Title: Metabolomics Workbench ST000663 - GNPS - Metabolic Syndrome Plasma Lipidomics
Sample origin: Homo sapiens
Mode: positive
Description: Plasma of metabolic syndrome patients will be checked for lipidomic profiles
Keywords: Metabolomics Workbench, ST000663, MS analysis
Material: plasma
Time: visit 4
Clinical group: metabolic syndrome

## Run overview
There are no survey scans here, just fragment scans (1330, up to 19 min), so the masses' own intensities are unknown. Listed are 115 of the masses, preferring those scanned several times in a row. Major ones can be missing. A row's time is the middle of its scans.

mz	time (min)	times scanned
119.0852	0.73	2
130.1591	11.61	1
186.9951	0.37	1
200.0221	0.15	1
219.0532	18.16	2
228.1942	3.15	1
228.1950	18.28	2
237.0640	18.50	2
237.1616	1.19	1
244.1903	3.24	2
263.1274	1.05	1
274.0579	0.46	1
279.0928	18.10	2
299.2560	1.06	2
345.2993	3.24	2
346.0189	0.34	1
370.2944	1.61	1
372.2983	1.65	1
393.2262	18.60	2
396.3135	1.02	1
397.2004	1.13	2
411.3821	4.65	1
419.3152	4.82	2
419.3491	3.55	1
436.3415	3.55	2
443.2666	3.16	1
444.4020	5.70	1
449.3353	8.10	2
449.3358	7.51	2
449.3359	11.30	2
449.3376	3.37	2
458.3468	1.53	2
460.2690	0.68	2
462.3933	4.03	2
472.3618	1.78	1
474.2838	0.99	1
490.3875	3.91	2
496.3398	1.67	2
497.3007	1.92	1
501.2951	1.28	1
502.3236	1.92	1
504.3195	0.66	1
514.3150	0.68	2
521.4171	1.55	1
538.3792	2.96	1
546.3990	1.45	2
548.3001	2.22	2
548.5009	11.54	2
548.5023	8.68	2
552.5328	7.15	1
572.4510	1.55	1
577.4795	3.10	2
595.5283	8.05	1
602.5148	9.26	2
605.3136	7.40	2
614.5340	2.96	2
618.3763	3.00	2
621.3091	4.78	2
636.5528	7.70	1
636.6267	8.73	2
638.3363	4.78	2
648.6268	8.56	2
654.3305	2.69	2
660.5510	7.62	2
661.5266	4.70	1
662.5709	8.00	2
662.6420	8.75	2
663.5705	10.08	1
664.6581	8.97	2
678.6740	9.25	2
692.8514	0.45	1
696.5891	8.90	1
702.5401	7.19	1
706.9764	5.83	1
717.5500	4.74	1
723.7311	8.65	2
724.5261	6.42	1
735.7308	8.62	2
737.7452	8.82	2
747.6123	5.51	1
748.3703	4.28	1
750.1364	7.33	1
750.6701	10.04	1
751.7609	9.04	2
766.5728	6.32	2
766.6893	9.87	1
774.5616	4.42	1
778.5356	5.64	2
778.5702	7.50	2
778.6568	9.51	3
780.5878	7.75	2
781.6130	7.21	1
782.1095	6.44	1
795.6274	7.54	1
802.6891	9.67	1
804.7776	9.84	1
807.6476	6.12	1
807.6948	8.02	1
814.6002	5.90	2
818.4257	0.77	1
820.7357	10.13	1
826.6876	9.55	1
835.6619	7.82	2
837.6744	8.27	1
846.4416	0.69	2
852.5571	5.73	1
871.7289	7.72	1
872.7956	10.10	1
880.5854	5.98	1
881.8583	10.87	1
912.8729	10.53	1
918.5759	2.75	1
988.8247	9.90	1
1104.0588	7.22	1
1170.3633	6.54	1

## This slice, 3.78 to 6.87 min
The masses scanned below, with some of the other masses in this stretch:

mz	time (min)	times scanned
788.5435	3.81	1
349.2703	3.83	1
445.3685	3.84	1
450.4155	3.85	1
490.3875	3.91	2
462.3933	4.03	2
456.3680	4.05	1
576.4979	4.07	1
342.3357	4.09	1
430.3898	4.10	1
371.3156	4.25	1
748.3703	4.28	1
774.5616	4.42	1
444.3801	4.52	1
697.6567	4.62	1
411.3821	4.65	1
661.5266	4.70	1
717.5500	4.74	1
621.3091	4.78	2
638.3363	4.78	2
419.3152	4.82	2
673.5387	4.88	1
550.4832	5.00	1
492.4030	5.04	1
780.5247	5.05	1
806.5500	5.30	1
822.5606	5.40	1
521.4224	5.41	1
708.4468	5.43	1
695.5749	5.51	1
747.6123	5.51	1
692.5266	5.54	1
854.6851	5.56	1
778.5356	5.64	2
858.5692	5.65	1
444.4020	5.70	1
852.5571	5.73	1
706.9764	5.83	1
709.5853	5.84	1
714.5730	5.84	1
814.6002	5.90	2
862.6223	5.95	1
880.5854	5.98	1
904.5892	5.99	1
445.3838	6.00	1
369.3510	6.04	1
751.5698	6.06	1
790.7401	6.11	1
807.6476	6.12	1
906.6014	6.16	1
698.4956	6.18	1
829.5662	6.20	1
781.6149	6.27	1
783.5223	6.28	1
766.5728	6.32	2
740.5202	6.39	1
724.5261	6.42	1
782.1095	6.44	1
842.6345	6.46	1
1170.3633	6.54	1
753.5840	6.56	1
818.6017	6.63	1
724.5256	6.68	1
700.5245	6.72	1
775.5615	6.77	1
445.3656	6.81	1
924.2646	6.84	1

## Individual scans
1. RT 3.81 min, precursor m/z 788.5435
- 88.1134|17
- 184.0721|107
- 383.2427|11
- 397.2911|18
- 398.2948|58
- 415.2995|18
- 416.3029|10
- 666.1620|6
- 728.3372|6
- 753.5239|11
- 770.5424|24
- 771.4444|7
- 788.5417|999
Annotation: Best ion formula, uncertain: C42H79NO10P+. This scan alone may not settle the call. Confidence 0.51.

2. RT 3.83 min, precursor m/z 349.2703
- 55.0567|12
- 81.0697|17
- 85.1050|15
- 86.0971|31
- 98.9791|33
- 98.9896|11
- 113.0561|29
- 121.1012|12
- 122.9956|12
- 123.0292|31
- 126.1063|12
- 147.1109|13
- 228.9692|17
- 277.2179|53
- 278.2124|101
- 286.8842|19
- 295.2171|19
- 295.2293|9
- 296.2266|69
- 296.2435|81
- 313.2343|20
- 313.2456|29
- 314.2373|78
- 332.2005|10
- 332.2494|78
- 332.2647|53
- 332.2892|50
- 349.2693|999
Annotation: Small ions: 121.1012 C9H13+, 86.0971 C5H12N+, 81.0697 C6H9+. Formula: undetermined. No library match.

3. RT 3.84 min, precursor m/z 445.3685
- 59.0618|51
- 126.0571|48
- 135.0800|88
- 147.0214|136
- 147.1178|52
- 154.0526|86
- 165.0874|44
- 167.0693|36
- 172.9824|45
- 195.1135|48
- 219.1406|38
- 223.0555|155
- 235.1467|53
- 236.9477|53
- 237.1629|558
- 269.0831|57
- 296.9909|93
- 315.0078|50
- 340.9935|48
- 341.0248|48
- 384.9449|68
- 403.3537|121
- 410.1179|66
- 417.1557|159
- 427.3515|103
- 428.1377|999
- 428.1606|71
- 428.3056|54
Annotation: Best ion formula, uncertain: C29H49O3+. This scan alone may not settle the call.

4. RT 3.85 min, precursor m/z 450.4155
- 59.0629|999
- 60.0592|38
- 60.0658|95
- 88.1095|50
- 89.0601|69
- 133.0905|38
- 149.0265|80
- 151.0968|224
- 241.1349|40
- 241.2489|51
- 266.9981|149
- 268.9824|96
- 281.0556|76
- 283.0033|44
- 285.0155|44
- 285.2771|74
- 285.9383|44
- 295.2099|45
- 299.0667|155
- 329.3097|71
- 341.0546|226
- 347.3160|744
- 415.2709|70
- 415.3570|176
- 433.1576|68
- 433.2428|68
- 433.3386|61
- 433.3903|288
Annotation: Precursor loses NH3 to 433.3903. Small ions: 89.0601 C4H9O2+. Formula: undetermined. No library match.

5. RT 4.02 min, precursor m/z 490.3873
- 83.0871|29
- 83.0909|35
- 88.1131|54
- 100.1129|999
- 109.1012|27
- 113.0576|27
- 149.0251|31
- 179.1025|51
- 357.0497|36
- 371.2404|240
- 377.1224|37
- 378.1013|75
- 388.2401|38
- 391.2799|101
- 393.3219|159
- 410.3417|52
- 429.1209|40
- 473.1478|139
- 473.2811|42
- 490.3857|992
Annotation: Likely formula C30H51NO4 ([M+H]+, ion C30H52NO4+). Confidence 0.91.

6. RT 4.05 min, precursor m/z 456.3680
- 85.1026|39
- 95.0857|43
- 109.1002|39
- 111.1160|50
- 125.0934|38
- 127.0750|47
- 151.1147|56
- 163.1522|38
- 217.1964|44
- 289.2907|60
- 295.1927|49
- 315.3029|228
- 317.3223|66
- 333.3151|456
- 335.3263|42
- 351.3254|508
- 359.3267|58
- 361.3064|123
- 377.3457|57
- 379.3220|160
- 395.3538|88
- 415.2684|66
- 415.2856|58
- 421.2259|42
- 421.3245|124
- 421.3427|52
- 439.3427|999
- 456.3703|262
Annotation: Likely formula C26H46O5 ([M+NH4]+, ion C26H50NO5+). Confidence 0.97.
Candidates for C26H46O5 [M+NH4]+, with the chance of each: CCCCCCCCCCCCCCCCCC=C1CC(CO)(COC(C)=O)OC1=O, p=0.46 | none of these, p=0.54

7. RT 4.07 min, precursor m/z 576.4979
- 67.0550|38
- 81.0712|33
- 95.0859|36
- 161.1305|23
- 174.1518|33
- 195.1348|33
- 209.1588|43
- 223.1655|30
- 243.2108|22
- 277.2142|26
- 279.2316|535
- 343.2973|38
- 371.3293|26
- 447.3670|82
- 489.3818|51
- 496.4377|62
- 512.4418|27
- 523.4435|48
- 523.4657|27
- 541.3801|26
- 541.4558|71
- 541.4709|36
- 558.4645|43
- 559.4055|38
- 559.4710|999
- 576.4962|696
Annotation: Likely formula C36H62O4 ([M+NH4]+, ion C36H66NO4+). Confidence 0.94.

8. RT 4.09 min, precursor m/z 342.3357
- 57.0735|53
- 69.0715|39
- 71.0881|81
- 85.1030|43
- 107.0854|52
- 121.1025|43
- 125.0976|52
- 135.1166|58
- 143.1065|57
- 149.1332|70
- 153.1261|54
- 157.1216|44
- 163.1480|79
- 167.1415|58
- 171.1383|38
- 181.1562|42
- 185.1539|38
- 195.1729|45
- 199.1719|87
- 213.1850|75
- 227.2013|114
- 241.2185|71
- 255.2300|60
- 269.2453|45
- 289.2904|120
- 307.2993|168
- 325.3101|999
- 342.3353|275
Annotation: Composition C21H44NO2+; not identified further. Confidence 0.99.
Candidates for C21H40O2 [M+NH4]+, with the chance of each: 10-[(1R,2S)-2-octylcyclopropyl]decanoic acid, CCCCCCCCC1CC1CCCCCCCCCC(=O)O, p=0.10 | none of these, p=0.90

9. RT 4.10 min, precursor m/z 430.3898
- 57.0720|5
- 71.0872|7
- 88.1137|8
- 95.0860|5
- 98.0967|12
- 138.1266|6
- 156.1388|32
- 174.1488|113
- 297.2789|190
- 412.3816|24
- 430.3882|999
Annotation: Assigned product ions: 412.3816 C25H50NO3+, 297.2789 C19H37O2+, 174.1488 C9H20NO2+, 156.1388 C9H18NO+. Likely formula C25H51NO4 ([M+H]+, ion C25H52NO4+). Confidence 0.98. Class: Fatty Acyls.
Candidates for C25H51NO4 [M+H]+, with the chance of each: CCCCCCCCCCCCCCCC(=O)OC(C)CN(CC(C)O)CC(C)O (in silico), p=0.17 | none of these, p=0.83

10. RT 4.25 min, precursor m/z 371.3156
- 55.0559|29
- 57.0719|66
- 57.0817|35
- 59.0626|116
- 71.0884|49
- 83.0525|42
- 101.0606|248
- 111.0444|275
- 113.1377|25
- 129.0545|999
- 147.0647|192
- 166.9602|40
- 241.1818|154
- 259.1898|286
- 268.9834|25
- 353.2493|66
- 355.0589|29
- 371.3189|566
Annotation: Composition C22H43O4+; not identified further. Confidence 1.00. Class: Fatty Acyls.

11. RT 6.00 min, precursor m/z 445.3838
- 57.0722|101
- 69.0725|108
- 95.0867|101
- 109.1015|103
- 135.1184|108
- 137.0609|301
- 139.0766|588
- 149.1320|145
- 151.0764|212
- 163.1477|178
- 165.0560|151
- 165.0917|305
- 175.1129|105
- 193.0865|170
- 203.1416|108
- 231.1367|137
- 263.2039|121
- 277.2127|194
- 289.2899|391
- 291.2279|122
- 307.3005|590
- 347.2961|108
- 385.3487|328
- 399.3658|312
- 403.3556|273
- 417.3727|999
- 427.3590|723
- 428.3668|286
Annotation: Small ions: 163.1477 C12H19+, 149.1320 C11H17+, 139.0766 C8H11O2+, 137.0609 C8H9O2+, 109.1015 C8H13+. Formula: undetermined. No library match.

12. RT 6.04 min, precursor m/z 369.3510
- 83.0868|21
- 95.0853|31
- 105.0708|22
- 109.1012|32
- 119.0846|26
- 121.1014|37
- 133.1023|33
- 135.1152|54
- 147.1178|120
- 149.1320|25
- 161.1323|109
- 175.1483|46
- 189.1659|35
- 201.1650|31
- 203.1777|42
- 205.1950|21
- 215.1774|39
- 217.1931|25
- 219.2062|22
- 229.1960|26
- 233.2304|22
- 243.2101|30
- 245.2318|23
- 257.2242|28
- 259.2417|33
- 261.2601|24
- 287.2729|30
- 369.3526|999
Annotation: [M+H-H2O]+ of C27H46O; best candidate, uncertain: Cholesterol, CC(C)CCCC(C)C1CCC2C3CC=C4CC(O)CCC4(C)C3CCC12C. Confidence 0.60. Class: Steroids and steroid derivatives.
Candidates for C27H46O [M+H-H2O]+, with the chance of each: Cholesterol, CC(C)CCCC(C)C1CCC2C3CC=C4CC(O)CCC4(C)C3CCC12C, p=0.60 | none of these, p=0.40

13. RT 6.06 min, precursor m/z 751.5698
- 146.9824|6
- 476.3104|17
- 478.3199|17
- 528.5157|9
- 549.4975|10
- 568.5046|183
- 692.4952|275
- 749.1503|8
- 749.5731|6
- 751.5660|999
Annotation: Ranked ion formulas (unconfirmed): C41H81N2NaO6P+ 0.14. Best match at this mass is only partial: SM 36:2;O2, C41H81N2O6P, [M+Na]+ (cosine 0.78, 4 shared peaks).

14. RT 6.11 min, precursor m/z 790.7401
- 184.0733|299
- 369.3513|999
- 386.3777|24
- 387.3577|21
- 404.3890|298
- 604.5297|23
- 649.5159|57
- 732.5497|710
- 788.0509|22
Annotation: Best ion formula, uncertain: C54H96NO2+. Confidence 0.58.

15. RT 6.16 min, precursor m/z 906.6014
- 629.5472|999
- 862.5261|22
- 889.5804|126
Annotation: Precursor loses NH3 to 889.5804. Likely formula C47H85O13P ([M+NH4]+, ion C47H89NO13P+). Confidence 0.82. Class: Glycerophospholipids.

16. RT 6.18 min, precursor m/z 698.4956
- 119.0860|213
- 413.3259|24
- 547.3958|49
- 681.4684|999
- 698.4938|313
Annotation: Peaks explained: 681.4684 C42H65O7+, 119.0860 C9H11+. Best ion formula, uncertain: C42H68NO7+. Confidence 0.58.
Candidates for C42H64O7 [M+NH4]+, with the chance of each: CCCCCCCCCCCCCCCCCC(=O)OCC(O)C1OC(c2ccc(C)c(C)c2)OC2COC(c3ccc(C)c(C)c3)OC21, p=0.14 | none of these, p=0.86

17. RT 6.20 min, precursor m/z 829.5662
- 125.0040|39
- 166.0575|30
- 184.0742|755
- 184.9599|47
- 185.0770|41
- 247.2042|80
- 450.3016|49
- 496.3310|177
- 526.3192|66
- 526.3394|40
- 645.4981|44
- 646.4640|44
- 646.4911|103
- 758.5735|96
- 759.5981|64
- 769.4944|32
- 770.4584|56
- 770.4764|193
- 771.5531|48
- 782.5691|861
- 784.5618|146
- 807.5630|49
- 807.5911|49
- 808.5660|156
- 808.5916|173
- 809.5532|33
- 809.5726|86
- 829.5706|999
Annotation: Peaks explained: 771.5531 C43H80O9P+, 450.3016 C29H40NO3+, 247.2042 C17H27O+, 184.0742 C5H15NO4P+. Best ion formula, uncertain: C44H82N2O10P+.

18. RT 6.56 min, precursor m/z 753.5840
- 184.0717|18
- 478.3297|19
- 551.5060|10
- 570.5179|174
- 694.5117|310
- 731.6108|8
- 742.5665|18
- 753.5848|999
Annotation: Precursor loses C3H9N to 694.5117. Likely the lipid SM 36:1;O2 (C41H83N2O6P, [M+Na]+). Confidence 0.89.

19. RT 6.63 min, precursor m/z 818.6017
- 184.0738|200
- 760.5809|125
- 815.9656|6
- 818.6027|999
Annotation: Likely formula C48H84NO7P ([M+H]+, ion C48H85NO7P+). Confidence 0.80.

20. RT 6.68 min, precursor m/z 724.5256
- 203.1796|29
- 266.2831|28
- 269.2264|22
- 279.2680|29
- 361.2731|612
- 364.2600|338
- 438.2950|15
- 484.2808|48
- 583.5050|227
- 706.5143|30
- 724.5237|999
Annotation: Tentatively the lipid PE O-36:5 (C41H74NO7P, [M+H]+). Confidence 0.59.

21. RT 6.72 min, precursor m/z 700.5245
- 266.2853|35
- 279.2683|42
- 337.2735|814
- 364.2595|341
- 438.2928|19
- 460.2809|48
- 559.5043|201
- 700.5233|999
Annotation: Tentatively the lipid PE O-34:3 (C39H74NO7P, [M+H]+). Confidence 0.58.

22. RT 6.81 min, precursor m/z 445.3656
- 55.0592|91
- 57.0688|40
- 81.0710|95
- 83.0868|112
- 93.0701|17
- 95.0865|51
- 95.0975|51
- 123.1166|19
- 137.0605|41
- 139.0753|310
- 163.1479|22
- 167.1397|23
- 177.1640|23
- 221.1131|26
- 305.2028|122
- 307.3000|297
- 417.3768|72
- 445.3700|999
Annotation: Best ion formula, uncertain: C29H49O3+. This scan alone may not settle the call. Confidence 0.70.
Candidates for C29H48O3 [M+H]+, with the chance of each: CCC1CCC2(C(=O)O)CCC3(C)C(CCC4C5(C)CCC(O)C(C)(C)C5CCC43C)C12, p=0.07 | COC(=O)C(=O)CC(C)C1CCC2(C)C3CCC4C(C)(C)C(C)CCC4(C)C3CCC12C, p=0.03 | CC1(C)COC2(C)CCC3(C)C(=CCC4C5(C)CCC(O)C(C)(CO)C5CCC43C)C2C1, p=0.03 | none of these, p=0.87

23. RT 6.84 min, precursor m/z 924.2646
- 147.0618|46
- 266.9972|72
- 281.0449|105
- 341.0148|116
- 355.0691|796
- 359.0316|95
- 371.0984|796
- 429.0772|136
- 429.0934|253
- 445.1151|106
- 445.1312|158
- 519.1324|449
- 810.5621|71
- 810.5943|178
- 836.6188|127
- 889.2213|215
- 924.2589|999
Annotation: Likely siloxane background ion. This scan alone may not settle the call. Confidence 0.93.

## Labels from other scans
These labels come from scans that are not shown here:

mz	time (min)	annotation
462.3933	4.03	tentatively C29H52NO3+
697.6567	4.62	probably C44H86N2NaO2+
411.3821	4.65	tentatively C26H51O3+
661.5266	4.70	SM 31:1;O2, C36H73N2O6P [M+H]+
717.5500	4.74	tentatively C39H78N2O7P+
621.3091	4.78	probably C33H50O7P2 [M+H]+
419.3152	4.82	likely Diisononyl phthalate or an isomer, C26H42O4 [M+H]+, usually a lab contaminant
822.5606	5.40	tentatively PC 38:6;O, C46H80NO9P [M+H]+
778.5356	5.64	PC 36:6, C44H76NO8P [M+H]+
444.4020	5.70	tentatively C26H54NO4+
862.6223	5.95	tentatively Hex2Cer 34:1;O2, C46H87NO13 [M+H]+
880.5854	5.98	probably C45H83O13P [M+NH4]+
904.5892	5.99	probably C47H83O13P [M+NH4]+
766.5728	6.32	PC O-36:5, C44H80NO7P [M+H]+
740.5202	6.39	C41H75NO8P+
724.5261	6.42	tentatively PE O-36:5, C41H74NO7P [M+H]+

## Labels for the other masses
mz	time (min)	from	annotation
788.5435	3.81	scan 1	tentatively C42H79NO10P+
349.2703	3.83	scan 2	unknown
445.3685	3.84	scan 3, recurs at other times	tentatively C29H49O3+ (perhaps background, or a peak's tail)
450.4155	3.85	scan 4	unknown
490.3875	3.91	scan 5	probably C30H51NO4 [M+H]+
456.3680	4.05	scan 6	probably C26H46O5 [M+NH4]+
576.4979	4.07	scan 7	probably C36H62O4 [M+NH4]+
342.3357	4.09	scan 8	C21H44NO2+
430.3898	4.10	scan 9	probably C25H51NO4 [M+H]+
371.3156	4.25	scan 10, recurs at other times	C22H43O4+ (perhaps background, or a peak's tail)
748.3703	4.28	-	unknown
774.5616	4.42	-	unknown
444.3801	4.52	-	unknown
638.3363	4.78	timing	probably [M+NH4]+ of the molecule that gives 621.3091 (C33H50O7P2)
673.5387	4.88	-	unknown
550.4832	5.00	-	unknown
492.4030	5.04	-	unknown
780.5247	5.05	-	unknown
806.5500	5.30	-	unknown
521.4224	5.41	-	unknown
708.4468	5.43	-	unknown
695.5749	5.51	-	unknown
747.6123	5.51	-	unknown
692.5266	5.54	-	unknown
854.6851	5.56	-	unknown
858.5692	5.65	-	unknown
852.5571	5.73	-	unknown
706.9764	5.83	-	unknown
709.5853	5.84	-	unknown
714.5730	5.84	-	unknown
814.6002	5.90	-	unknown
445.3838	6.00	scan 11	unknown
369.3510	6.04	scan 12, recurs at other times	tentatively Cholesterol, C27H46O [M+H-H2O]+ (perhaps background, or a peak's tail)
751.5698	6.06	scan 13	unknown
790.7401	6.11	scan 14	tentatively C54H96NO2+
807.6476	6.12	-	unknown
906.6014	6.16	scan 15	probably C47H85O13P [M+NH4]+
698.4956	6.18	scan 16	tentatively C42H68NO7+
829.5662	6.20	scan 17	tentatively C44H82N2O10P+
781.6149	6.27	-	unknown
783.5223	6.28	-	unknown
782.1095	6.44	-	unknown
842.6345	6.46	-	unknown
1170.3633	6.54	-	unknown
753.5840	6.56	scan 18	likely SM 36:1;O2, C41H83N2O6P [M+Na]+
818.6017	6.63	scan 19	probably C48H84NO7P [M+H]+
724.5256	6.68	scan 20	tentatively PE O-36:5, C41H74NO7P [M+H]+
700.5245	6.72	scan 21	tentatively PE O-34:3, C39H74NO7P [M+H]+
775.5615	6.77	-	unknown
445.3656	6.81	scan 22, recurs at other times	tentatively C29H49O3+ (perhaps background, or a peak's tail)
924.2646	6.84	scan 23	probably a siloxane background ion

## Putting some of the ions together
- At 4.78 min, 2 masses probably come from one molecule, C33H50O7P2: 621.3091 [M+H]+ and 638.3363 [M+NH4]+.